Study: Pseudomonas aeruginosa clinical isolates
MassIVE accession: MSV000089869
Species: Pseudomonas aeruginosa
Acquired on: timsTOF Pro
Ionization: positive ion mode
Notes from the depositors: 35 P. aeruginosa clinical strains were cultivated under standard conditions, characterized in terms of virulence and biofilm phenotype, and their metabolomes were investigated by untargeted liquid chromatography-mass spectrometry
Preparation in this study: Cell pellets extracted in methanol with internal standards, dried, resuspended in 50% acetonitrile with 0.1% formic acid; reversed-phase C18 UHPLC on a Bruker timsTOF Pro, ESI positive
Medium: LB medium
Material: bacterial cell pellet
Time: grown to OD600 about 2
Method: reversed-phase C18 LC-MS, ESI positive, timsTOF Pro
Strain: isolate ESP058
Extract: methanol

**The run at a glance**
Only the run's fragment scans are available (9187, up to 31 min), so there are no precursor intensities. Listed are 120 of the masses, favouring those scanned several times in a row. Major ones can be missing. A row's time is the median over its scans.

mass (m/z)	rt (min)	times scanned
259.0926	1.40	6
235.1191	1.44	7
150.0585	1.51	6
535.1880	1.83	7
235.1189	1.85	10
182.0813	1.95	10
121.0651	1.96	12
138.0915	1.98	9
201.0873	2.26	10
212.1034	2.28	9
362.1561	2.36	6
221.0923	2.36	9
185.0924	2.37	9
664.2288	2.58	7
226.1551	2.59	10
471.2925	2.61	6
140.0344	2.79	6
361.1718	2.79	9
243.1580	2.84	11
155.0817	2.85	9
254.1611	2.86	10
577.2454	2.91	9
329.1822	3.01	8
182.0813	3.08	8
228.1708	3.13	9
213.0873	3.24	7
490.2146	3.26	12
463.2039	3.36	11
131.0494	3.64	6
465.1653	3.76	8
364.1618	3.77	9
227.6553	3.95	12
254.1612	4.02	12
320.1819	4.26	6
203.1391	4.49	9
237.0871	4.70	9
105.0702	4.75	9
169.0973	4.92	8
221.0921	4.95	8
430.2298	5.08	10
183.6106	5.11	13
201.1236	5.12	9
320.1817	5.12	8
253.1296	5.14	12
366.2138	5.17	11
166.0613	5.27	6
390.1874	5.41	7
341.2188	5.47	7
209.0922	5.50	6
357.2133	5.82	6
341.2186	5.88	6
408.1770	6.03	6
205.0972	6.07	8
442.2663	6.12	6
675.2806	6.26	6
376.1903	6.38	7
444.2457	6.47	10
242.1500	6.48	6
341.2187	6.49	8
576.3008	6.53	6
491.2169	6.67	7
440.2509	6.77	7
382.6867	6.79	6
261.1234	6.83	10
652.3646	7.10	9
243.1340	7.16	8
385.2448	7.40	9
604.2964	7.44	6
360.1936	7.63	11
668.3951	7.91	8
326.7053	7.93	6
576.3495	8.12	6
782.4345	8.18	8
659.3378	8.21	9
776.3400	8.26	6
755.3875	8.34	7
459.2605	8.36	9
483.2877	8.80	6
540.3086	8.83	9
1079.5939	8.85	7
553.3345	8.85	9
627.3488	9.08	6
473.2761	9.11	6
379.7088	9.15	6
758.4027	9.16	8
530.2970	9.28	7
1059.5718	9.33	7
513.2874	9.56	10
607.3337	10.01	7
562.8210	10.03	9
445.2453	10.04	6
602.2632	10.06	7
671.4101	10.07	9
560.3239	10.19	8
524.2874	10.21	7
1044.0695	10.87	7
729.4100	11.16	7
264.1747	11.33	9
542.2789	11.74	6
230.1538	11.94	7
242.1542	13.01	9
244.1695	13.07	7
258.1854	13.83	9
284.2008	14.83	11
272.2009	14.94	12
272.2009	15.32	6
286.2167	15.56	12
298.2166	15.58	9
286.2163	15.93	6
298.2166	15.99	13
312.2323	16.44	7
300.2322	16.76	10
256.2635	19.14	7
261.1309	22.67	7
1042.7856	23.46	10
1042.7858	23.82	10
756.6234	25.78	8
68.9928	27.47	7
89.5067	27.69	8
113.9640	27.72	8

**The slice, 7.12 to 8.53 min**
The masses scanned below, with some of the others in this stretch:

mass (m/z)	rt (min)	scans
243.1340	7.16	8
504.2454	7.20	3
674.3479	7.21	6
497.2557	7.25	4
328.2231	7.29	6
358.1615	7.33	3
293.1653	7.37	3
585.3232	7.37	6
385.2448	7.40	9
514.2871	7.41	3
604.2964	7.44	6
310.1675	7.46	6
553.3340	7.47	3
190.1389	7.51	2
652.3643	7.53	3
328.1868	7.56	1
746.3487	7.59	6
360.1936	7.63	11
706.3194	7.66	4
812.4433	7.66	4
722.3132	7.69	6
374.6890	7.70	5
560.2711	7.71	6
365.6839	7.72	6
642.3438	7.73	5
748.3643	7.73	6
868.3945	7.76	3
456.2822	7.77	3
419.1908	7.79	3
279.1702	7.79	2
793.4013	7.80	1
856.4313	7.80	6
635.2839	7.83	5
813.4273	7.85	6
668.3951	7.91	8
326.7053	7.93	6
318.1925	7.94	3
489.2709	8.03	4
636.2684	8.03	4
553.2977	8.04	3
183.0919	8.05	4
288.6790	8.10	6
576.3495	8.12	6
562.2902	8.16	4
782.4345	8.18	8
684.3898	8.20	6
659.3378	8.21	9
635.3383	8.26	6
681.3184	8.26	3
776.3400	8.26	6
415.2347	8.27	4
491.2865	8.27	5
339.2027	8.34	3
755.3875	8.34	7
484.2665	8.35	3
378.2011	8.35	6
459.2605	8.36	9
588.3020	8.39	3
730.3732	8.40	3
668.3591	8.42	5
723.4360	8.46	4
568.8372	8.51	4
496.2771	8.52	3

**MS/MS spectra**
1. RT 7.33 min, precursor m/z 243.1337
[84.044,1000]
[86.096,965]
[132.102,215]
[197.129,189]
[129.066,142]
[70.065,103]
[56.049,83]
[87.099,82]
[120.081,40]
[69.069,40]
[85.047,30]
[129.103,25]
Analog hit: Pyroglutamylvaline | CC(C)C(NC(=O)C1CCC(=O)N1)C(=O)O | [M+H]+ | delta +14.0157 | +CH2. That gives C11H18N2O4 ([M+H]+). Likely change: one more CH2 (methylated form or homolog). Treat the relationship as a lead only.
Peak assignments: 197.129 C10H17N2O2+ (CH2O2 lost) | 132.102 C6H14NO2+ | 129.066 C5H9N2O2+ | 86.096 C5H12N+ | 84.044 C4H6NO+ | 70.065 C4H8N+ | 69.069 C5H9+ | 56.049 C3H6N+

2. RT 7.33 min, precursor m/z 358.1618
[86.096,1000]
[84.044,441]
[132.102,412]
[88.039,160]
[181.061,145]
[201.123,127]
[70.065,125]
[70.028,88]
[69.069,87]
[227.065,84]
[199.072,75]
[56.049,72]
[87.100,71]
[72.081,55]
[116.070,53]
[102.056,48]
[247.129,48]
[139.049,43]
Ion C15H24N3O7+, likely [M+H]+ of C15H23N3O7; structure open. (p = 0.91).
Peak assignments: 247.129 C10H19N2O5+ | 227.065 C9H11N2O5+ | 201.123 C9H17N2O3+ | 199.072 C8H11N2O4+ | 181.061 C8H9N2O3+ | 132.102 C6H14NO2+ | 116.070 C5H10NO2+ | 88.039 C3H6NO2+ | 86.096 C5H12N+ | 84.044 C4H6NO+ | 72.081 C4H10N+ | 70.065 C4H8N+ | 70.028 C3H4NO+ | 69.069 C5H9+ | 56.049 C3H6N+
Ranked candidates for C15H23N3O7 [M+H]+: CCC(C)C(NC(=O)C(CC(=O)O)NC(=O)C1CCC(=O)N1)C(=O)O (in silico): 0.14 | not listed: 0.86

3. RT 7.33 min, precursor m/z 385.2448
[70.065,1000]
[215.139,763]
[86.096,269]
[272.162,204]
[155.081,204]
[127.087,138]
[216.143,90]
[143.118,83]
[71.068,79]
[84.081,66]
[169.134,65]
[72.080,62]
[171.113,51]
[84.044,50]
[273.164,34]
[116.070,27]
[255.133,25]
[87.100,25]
Ion C18H33N4O5+, likely [M+H]+ of C18H32N4O5; structure open. (p = 0.96). Class: Polypeptides.
Peak assignments: 272.162 C12H22N3O4+ | 215.139 C10H19N2O3+ | 171.113 C8H15N2O2+ | 169.134 C9H17N2O+ | 155.081 C7H11N2O2+ | 143.118 C7H15N2O+ | 127.087 C6H11N2O+ | 86.096 C5H12N+ | 84.081 C5H10N+ | 84.044 C4H6NO+ | 72.080 C4H10N+ | 70.065 C4H8N+
Ranked candidates for C18H32N4O5 [M+H]+: CC(C)CC(N)C(=O)NCC(=O)N1CCCC1C(=O)NC(C(=O)O)C(C)C (in silico): 0.11 | CCC(C)C(N)C(=O)NCC(=O)N1CCCC1C(=O)NC(C(=O)O)C(C)C (in silico): 0.09 | not listed: 0.80

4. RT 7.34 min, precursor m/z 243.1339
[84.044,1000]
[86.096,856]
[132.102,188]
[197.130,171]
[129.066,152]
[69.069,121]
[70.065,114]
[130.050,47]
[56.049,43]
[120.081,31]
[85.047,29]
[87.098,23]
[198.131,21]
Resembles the [M+H]+ spectrum of Pyroglutamylvaline (CC(C)C(NC(=O)C1CCC(=O)N1)C(=O)O, m/z 229.1183); the precursor differs by +CH2. That gives C11H18N2O4 ([M+H]+). Treat the relationship as a lead only.
Peak assignments: 197.130 C10H17N2O2+ (CH2O2 lost) | 132.102 C6H14NO2+ | 129.066 C5H9N2O2+ | 86.096 C5H12N+ | 84.044 C4H6NO+ | 70.065 C4H8N+ | 56.049 C3H6N+

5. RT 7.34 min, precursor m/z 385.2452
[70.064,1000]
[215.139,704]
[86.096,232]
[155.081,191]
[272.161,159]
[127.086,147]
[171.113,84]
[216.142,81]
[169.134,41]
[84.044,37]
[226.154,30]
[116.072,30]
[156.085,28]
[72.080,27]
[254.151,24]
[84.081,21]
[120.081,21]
Ion C18H33N4O5+, likely [M+H]+ of C18H32N4O5; structure open. (p = 0.97). Class: Polypeptides.
Peak assignments: 272.161 C12H22N3O4+ | 215.139 C10H19N2O3+ | 171.113 C8H15N2O2+ | 169.134 C9H17N2O+ | 155.081 C7H11N2O2+ | 127.086 C6H11N2O+ | 86.096 C5H12N+ | 70.064 C4H8N+
Ranked candidates for C18H32N4O5 [M+H]+: CC(C)CC(N)C(=O)NCC(=O)N1CCCC1C(=O)NC(C(=O)O)C(C)C (in silico): 0.11 | CCC(C)C(N)C(=O)NCC(=O)N1CCCC1C(=O)NC(C(=O)O)C(C)C (in silico): 0.09 | not listed: 0.80

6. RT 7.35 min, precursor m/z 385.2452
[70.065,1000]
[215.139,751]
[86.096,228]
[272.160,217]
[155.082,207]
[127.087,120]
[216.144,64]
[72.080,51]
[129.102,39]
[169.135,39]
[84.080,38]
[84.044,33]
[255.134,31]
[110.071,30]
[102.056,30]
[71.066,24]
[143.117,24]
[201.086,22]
Ion C18H33N4O5+, likely [M+H]+ of C18H32N4O5; structure open. (p = 0.98). Class: Polypeptides.
Peak assignments: 272.160 C12H22N3O4+ | 215.139 C10H19N2O3+ | 155.082 C7H11N2O2+ | 127.087 C6H11N2O+ | 86.096 C5H12N+ | 72.080 C4H10N+ | 70.065 C4H8N+
Ranked candidates for C18H32N4O5 [M+H]+: CC(C)CC(N)C(=O)NCC(=O)N1CCCC1C(=O)NC(C(=O)O)C(C)C (in silico): 0.11 | CCC(C)C(N)C(=O)NCC(=O)N1CCCC1C(=O)NC(C(=O)O)C(C)C (in silico): 0.09 | not listed: 0.80

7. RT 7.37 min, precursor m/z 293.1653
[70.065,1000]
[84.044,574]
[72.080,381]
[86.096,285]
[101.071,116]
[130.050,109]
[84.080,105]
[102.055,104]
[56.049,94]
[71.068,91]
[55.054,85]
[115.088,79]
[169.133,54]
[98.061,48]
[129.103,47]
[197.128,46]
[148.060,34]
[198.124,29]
Level 4: C19H21N2O+.
Peak assignments: 129.103 C6H13N2O+ | 115.088 C5H11N2O+ | 101.071 C4H9N2O+ | 98.061 C5H8NO+ | 86.096 C5H12N+ | 84.080 C5H10N+ | 84.044 C4H6NO+ | 72.080 C4H10N+ | 70.065 C4H8N+ | 56.049 C3H6N+ | 55.054 C4H7+

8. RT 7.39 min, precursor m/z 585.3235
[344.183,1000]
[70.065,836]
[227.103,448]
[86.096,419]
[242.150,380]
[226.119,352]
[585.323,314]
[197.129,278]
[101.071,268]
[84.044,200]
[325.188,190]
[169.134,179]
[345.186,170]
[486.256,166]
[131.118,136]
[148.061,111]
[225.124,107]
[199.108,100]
Ion C26H45N6O9+, likely [M+H]+ of C26H44N6O9; structure open. (p = 0.94). Class: Carboxylic acids and derivatives.
Peak assignments: 585.323 C26H45N6O9+ (precursor) | 486.256 C21H36N5O8+ (C5H9NO lost) | 344.183 C15H26N3O6+ | 242.150 C11H20N3O3+ | 227.103 C10H15N2O4+ | 226.119 C10H16N3O3+ | 225.124 C11H17N2O3+ | 199.108 C9H15N2O3+ | 197.129 C10H17N2O2+ | 169.134 C9H17N2O+ | 148.061 C5H10NO4+ | 131.118 C6H15N2O+ | 101.071 C4H9N2O+ | 86.096 C5H12N+ | 84.044 C4H6NO+ | 70.065 C4H8N+
Ranked candidates for C26H44N6O9 [M+H]+: CC(C)CC(N)C(=O)NC(CCC(N)=O)C(=O)N1CCCC1C(=O)NC(CCC(=O)O)C(=O)NC(C(=O)O)C(C)C (in silico): 0.10 | not listed: 0.90

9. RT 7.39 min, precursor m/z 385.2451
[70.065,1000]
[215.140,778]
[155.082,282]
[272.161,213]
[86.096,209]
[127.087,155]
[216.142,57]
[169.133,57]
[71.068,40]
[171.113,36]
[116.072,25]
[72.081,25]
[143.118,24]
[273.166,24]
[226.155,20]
Ion C18H33N4O5+, likely [M+H]+ of C18H32N4O5; structure open. (p = 0.98). Class: Polypeptides.
Peak assignments: 272.161 C12H22N3O4+ | 215.140 C10H19N2O3+ | 169.133 C9H17N2O+ | 155.082 C7H11N2O2+ | 127.087 C6H11N2O+ | 86.096 C5H12N+ | 70.065 C4H8N+
Ranked candidates for C18H32N4O5 [M+H]+: CC(C)CC(N)C(=O)NCC(=O)N1CCCC1C(=O)NC(C(=O)O)C(C)C (in silico): 0.11 | CCC(C)C(N)C(=O)NCC(=O)N1CCCC1C(=O)NC(C(=O)O)C(C)C (in silico): 0.09 | not listed: 0.80

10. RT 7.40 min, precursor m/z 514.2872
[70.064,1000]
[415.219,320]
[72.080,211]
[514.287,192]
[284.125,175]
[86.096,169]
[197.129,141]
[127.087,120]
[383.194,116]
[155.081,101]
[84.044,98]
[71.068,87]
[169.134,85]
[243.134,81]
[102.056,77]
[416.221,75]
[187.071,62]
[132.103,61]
Ion C23H40N5O8+, likely [M+H]+ of C23H39N5O8; structure open. (p = 0.98).
Peak assignments: 514.287 C23H40N5O8+ (precursor) | 415.219 C18H31N4O7+ (C5H9NO lost) | 383.194 C17H27N4O6+ | 284.125 C12H18N3O5+ | 243.134 C11H19N2O4+ | 197.129 C10H17N2O2+ | 187.071 C7H11N2O4+ | 169.134 C9H17N2O+ | 155.081 C7H11N2O2+ | 132.103 C6H14NO2+ | 127.087 C6H11N2O+ | 102.056 C4H8NO2+ | 86.096 C5H12N+ | 84.044 C4H6NO+ | 72.080 C4H10N+ | 70.064 C4H8N+
Ranked candidates for C23H39N5O8 [M+H]+: CC(C)CC(NC(=O)C(CCC(=O)O)NC(=O)CNC(=O)C1CCCN1C(=O)C(N)C(C)C)C(=O)O (in silico): 0.09 | CCC(C)C(NC(=O)C(CCC(=O)O)NC(=O)CNC(=O)C1CCCN1C(=O)C(N)C(C)C)C(=O)O (in silico): 0.04 | not listed: 0.87

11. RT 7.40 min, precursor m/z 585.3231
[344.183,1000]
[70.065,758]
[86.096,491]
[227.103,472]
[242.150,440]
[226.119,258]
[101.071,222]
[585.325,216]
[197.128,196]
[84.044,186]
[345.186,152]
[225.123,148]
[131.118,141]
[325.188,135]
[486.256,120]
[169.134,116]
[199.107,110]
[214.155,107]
Ion C26H45N6O9+, likely [M+H]+ of C26H44N6O9; structure open. (p = 0.94). Class: Carboxylic acids and derivatives.
Peak assignments: 585.325 C26H45N6O9+ (precursor) | 486.256 C21H36N5O8+ (C5H9NO lost) | 344.183 C15H26N3O6+ | 325.188 C15H25N4O4+ | 242.150 C11H20N3O3+ | 227.103 C10H15N2O4+ | 226.119 C10H16N3O3+ | 225.123 C11H17N2O3+ | 214.155 C10H20N3O2+ | 199.107 C9H15N2O3+ | 197.128 C10H17N2O2+ | 169.134 C9H17N2O+ | 131.118 C6H15N2O+ | 101.071 C4H9N2O+ | 86.096 C5H12N+ | 84.044 C4H6NO+ | 70.065 C4H8N+
Ranked candidates for C26H44N6O9 [M+H]+: CC(C)CC(N)C(=O)NC(CCC(N)=O)C(=O)N1CCCC1C(=O)NC(CCC(=O)O)C(=O)NC(C(=O)O)C(C)C (in silico): 0.10 | not listed: 0.90

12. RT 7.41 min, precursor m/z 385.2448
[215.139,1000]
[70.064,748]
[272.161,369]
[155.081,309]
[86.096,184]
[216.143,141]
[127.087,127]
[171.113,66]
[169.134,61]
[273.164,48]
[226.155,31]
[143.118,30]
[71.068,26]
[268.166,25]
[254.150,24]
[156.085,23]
Ion C18H33N4O5+, likely [M+H]+ of C18H32N4O5; structure open. (p = 0.97). Class: Polypeptides.
Peak assignments: 272.161 C12H22N3O4+ | 215.139 C10H19N2O3+ | 171.113 C8H15N2O2+ | 169.134 C9H17N2O+ | 155.081 C7H11N2O2+ | 127.087 C6H11N2O+ | 86.096 C5H12N+ | 70.064 C4H8N+
Ranked candidates for C18H32N4O5 [M+H]+: CC(C)CC(N)C(=O)NCC(=O)N1CCCC1C(=O)NC(C(=O)O)C(C)C (in silico): 0.06 | CCC(C)C(N)C(=O)NCC(=O)N1CCCC1C(=O)NC(C(=O)O)C(C)C (in silico): 0.04 | not listed: 0.90

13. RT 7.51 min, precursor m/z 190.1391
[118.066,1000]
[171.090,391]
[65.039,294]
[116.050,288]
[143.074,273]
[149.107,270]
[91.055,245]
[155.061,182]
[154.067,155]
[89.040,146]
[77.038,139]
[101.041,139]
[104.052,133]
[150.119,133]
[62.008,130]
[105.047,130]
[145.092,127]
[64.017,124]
No confident formula. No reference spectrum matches.

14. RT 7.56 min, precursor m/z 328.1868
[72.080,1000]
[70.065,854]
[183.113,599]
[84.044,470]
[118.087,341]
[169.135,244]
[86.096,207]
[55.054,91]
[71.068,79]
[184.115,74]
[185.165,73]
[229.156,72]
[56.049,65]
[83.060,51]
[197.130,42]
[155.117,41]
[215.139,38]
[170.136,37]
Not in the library, but it fragments like Pyroglutamylvaline (CC(C)C(NC(=O)C1CCC(=O)N1)C(=O)O) offset by +99.0684 = +C5H9NO. Ion C15H26N3O5+, neutral C15H25N3O5. The scaffold is a hypothesis.
Peak assignments: 229.156 C11H21N2O3+ (C4H5NO2 lost) | 215.139 C10H19N2O3+ | 185.165 C10H21N2O+ | 183.113 C9H15N2O2+ | 169.135 C9H17N2O+ | 118.087 C5H12NO2+ | 86.096 C5H12N+ | 84.044 C4H6NO+ | 72.080 C4H10N+ | 70.065 C4H8N+ | 56.049 C3H6N+ | 55.054 C4H7+

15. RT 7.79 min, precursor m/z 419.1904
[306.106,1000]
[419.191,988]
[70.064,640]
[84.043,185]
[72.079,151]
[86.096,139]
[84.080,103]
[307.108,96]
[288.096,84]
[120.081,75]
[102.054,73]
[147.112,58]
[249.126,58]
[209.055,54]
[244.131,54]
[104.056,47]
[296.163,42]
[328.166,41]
Ion C18H28N4NaO6+, likely [M+Na]+ of C18H28N4O6; structure open. (p = 0.92).
Peak assignments: 419.191 C18H28N4NaO6+ (precursor) | 328.166 C18H22N3O3+ | 306.106 C12H17N3NaO5+ | 288.096 C12H15N3NaO4+ | 249.126 C16H18NaO+ | 244.131 C13H19NNaO2+ | 209.055 C9H9N2O4+ | 120.081 C8H10N+ | 86.096 C5H12N+ | 70.064 C4H8N+

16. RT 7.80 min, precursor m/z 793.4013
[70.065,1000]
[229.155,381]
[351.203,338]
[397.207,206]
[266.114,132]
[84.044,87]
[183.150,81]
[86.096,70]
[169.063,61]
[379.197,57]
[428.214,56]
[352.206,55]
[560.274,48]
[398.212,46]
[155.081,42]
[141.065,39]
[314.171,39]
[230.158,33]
Small ions: 86.096 C5H12N+, 84.044 C4H6NO+, 70.065 C4H8N+. No confident formula. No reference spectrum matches.

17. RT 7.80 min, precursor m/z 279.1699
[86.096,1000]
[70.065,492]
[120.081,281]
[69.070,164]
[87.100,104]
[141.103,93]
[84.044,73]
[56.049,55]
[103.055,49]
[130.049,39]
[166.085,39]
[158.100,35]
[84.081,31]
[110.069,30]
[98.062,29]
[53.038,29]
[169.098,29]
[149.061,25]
Formula C15H22N2O3, ion [M+H]+. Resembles H-Leu-Phe-OH (CC(C)CC(N)C(=O)NC(Cc1ccccc1)C(=O)O) but not peak for peak; possibly an isomer. (Carboxylic acids and derivatives).
Peak assignments: 141.103 C7H13N2O+ | 120.081 C8H10N+ | 86.096 C5H12N+ | 84.081 C5H10N+ | 84.044 C4H6NO+ | 70.065 C4H8N+ | 69.070 C5H9+

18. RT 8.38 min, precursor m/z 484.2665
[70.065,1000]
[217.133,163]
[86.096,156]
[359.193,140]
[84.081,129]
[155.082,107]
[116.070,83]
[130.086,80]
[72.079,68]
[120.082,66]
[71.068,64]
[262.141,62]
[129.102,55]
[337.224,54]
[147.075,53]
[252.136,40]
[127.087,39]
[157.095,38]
Small ions: 155.082 C7H11N2O2+, 130.086 C6H12NO2+, 120.082 C8H10N+, 86.096 C5H12N+, 84.081 C5H10N+, 70.065 C4H8N+. No confident formula. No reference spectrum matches.

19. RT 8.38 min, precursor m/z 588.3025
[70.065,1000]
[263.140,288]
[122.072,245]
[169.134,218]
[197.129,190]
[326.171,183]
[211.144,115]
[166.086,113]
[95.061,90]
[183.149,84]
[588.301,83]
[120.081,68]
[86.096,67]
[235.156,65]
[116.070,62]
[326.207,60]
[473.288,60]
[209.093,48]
Tentatively CC(C)C(NC(=O)C1CCCN1)C(=O)NC(CCC(=O)O)C(=O)N1CCCC1C(=O)NC(Cc1ccccc1)C(=O)O or a related isomer (C29H41N5O8, [M+H]+). (p = 0.50).
Peak assignments: 588.301 C29H42N5O8+ (precursor) | 326.207 C16H28N3O4+ | 326.171 C15H24N3O5+ | 263.140 C14H19N2O3+ | 235.156 C12H19N4O+ | 211.144 C11H19N2O2+ | 209.093 C10H13N2O3+ | 197.129 C10H17N2O2+ | 183.149 C10H19N2O+ | 169.134 C9H17N2O+ | 166.086 C9H12NO2+ | 122.072 C6H8N3+ | 120.081 C8H10N+ | 116.070 C5H10NO2+ | 95.061 C5H7N2+ | 86.096 C5H12N+ | 70.065 C4H8N+

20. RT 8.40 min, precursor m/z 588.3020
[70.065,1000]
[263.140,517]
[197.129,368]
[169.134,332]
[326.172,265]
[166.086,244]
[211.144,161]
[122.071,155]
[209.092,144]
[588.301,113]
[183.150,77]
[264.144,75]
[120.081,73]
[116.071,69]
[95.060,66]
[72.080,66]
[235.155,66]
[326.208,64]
Tentatively CC(C)C(NC(=O)C1CCCN1)C(=O)NC(CCC(=O)O)C(=O)N1CCCC1C(=O)NC(Cc1ccccc1)C(=O)O or a related isomer (C29H41N5O8, [M+H]+). (p = 0.50).
Peak assignments: 588.301 C29H42N5O8+ (precursor) | 326.208 C16H28N3O4+ | 326.172 C15H24N3O5+ | 263.140 C14H19N2O3+ | 211.144 C11H19N2O2+ | 209.092 C10H13N2O3+ | 197.129 C10H17N2O2+ | 183.150 C10H19N2O+ | 169.134 C9H17N2O+ | 166.086 C9H12NO2+ | 122.071 C6H8N3+ | 120.081 C8H10N+ | 116.071 C5H10NO2+ | 95.060 C5H7N2+ | 72.080 C4H10N+ | 70.065 C4H8N+

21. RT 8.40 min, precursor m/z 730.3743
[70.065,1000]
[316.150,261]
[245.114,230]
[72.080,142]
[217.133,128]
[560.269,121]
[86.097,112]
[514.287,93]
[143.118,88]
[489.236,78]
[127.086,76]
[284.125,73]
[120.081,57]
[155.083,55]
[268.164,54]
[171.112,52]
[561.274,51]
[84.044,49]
Small ions: 120.081 C8H10N+, 86.097 C5H12N+, 72.080 C4H10N+, 70.065 C4H8N+. No confident formula. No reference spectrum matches.

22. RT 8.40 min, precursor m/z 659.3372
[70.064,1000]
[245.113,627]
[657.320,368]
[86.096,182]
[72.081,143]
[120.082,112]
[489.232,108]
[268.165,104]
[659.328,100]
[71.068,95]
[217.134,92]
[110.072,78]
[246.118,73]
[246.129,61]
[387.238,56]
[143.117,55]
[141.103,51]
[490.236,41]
Tentatively CC(NC(=O)C(N)C(C)C)C(=O)N1CCCC1C(=O)NC(Cc1ccccc1)C(=O)N1CCCC1C(=O)NC(CCC(=O)O)C(=O)O or a related isomer (C32H46N6O9, [M+H]+). (p = 0.69). Class: Carboxylic acids and derivatives.
Peak assignments: 489.232 C19H33N6O9+ | 245.113 C10H17N2O5+ | 217.134 C13H17N2O+ | 143.117 C7H15N2O+ | 141.103 C7H13N2O+ | 120.082 C8H10N+ | 110.072 C5H8N3+ | 86.096 C5H12N+ | 72.081 C4H10N+ | 70.064 C4H8N+

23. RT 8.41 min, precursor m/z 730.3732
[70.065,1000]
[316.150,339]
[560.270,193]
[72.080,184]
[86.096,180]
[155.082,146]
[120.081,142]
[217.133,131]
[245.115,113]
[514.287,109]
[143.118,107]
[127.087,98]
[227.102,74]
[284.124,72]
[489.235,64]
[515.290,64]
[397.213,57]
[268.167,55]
Small ions: 143.118 C7H15N2O+, 127.087 C6H11N2O+, 120.081 C8H10N+, 86.096 C5H12N+, 70.065 C4H8N+. No confident formula. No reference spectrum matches.

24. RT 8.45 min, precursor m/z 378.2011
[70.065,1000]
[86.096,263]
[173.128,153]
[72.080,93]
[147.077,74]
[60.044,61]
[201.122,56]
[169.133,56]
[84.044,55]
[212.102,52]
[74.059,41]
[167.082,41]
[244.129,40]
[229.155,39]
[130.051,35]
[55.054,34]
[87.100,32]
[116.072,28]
Small ions: 147.077 C5H11N2O3+, 86.096 C5H12N+, 84.044 C4H6NO+, 72.080 C4H10N+, 70.065 C4H8N+, 60.044 C2H6NO+. No confident formula. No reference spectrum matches.

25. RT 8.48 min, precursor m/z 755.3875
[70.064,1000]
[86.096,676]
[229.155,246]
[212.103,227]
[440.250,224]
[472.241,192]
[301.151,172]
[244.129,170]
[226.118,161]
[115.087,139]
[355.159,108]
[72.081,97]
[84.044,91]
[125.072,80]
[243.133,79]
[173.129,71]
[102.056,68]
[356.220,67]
Small ions: 173.129 C8H17N2O2+, 125.072 C6H9N2O+, 115.087 C5H11N2O+, 102.056 C4H8NO2+, 86.096 C5H12N+, 84.044 C4H6NO+, 72.081 C4H10N+, 70.064 C4H8N+. No confident formula. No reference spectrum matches.

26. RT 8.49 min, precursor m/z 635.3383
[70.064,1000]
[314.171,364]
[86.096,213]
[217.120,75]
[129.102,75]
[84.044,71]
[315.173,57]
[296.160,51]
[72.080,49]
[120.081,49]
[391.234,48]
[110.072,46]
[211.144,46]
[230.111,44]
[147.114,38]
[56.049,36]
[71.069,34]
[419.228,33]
Ion C30H47N6O9+, likely [M+H]+ of C30H46N6O9; structure open. (p = 0.75).
Peak assignments: 314.171 C14H24N3O5+ | 211.144 C11H19N2O2+ | 129.102 C6H13N2O+ | 120.081 C8H10N+ | 110.072 C5H8N3+ | 86.096 C5H12N+ | 84.044 C4H6NO+ | 70.064 C4H8N+
Ranked candidates for C30H46N6O9 [M+H]+: CC(C)CC(NC(=O)C1CCCN1C(=O)C1CCC(=O)N1)C(=O)N1CCCC1C(=O)N1CCCC1C(=O)NC(C(=O)O)C(C)O (in silico): 0.12 | not listed: 0.88

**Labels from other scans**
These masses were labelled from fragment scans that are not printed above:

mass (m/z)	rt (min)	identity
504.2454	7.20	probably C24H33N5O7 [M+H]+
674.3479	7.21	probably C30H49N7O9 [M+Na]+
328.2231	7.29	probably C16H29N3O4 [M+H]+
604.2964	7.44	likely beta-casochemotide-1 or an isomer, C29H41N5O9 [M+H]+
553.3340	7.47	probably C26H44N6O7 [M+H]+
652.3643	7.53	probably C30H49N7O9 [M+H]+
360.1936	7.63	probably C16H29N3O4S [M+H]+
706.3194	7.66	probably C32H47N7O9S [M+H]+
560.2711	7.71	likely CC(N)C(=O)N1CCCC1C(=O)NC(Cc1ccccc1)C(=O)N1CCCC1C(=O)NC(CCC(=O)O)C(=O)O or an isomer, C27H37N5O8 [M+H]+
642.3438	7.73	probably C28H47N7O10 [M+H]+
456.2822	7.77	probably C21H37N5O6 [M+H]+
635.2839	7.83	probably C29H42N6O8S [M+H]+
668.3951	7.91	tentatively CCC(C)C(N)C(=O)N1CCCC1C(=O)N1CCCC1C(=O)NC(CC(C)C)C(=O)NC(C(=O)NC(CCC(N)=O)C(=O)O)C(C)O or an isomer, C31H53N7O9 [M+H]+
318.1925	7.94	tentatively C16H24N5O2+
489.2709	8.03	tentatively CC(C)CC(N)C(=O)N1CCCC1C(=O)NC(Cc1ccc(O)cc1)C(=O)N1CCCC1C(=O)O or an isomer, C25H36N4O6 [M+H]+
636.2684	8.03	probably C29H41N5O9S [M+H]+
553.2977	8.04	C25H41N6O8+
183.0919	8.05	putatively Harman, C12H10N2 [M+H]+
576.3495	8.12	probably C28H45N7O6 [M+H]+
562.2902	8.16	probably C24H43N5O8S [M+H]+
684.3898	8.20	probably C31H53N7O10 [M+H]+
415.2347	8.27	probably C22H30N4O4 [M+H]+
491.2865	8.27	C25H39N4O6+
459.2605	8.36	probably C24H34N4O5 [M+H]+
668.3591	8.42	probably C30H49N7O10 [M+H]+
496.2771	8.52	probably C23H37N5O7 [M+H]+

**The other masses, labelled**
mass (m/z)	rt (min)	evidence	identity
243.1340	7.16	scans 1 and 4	probably C11H18N2O4 [M+H]+
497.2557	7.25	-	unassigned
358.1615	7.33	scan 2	probably C15H23N3O7 [M+H]+
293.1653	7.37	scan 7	C19H21N2O+
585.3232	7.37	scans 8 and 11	probably C26H44N6O9 [M+H]+
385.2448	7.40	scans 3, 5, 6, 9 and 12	probably C18H32N4O5 [M+H]+
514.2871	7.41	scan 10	probably C23H39N5O8 [M+H]+
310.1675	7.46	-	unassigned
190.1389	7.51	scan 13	unassigned
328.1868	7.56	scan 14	C15H26N3O5+
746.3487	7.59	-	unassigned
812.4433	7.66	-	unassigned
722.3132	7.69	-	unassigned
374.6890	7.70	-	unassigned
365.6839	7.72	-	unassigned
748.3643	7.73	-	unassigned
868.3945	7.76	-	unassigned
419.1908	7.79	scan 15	probably C18H28N4O6 [M+Na]+
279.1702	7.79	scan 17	tentatively H-Leu-Phe-OH or an isomer, C15H22N2O3 [M+H]+
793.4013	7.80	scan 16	unassigned
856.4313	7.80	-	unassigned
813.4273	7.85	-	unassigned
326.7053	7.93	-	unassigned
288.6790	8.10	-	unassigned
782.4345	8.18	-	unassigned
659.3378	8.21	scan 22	tentatively CC(NC(=O)C(N)C(C)C)C(=O)N1CCCC1C(=O)NC(Cc1ccccc1)C(=O)N1CCCC1C(=O)NC(CCC(=O)O)C(=O)O or an isomer, C32H46N6O9 [M+H]+
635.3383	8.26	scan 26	probably C30H46N6O9 [M+H]+
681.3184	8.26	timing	probably [M+Na]+ of the molecule that gives 659.3378 (C32H46N6O9)
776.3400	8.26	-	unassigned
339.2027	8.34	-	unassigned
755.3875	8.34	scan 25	unassigned
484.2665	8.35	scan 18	unassigned
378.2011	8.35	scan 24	unassigned
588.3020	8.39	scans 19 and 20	tentatively CC(C)C(NC(=O)C1CCCN1)C(=O)NC(CCC(=O)O)C(=O)N1CCCC1C(=O)NC(Cc1ccccc1)C(=O)O or an isomer, C29H41N5O8 [M+H]+
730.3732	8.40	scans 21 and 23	unassigned
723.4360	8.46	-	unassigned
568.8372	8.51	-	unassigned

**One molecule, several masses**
- At 8.21 min, 2 masses probably come from one molecule, tentatively CC(NC(=O)C(N)C(C)C)C(=O)N1CCCC1C(=O)NC(Cc1ccccc1)C(=O)N1CCCC1C(=O)NC(CCC(=O)O)C(=O)O or an isomer (C32H46N6O9): 659.3378 [M+H]+ and 681.3184 [M+Na]+.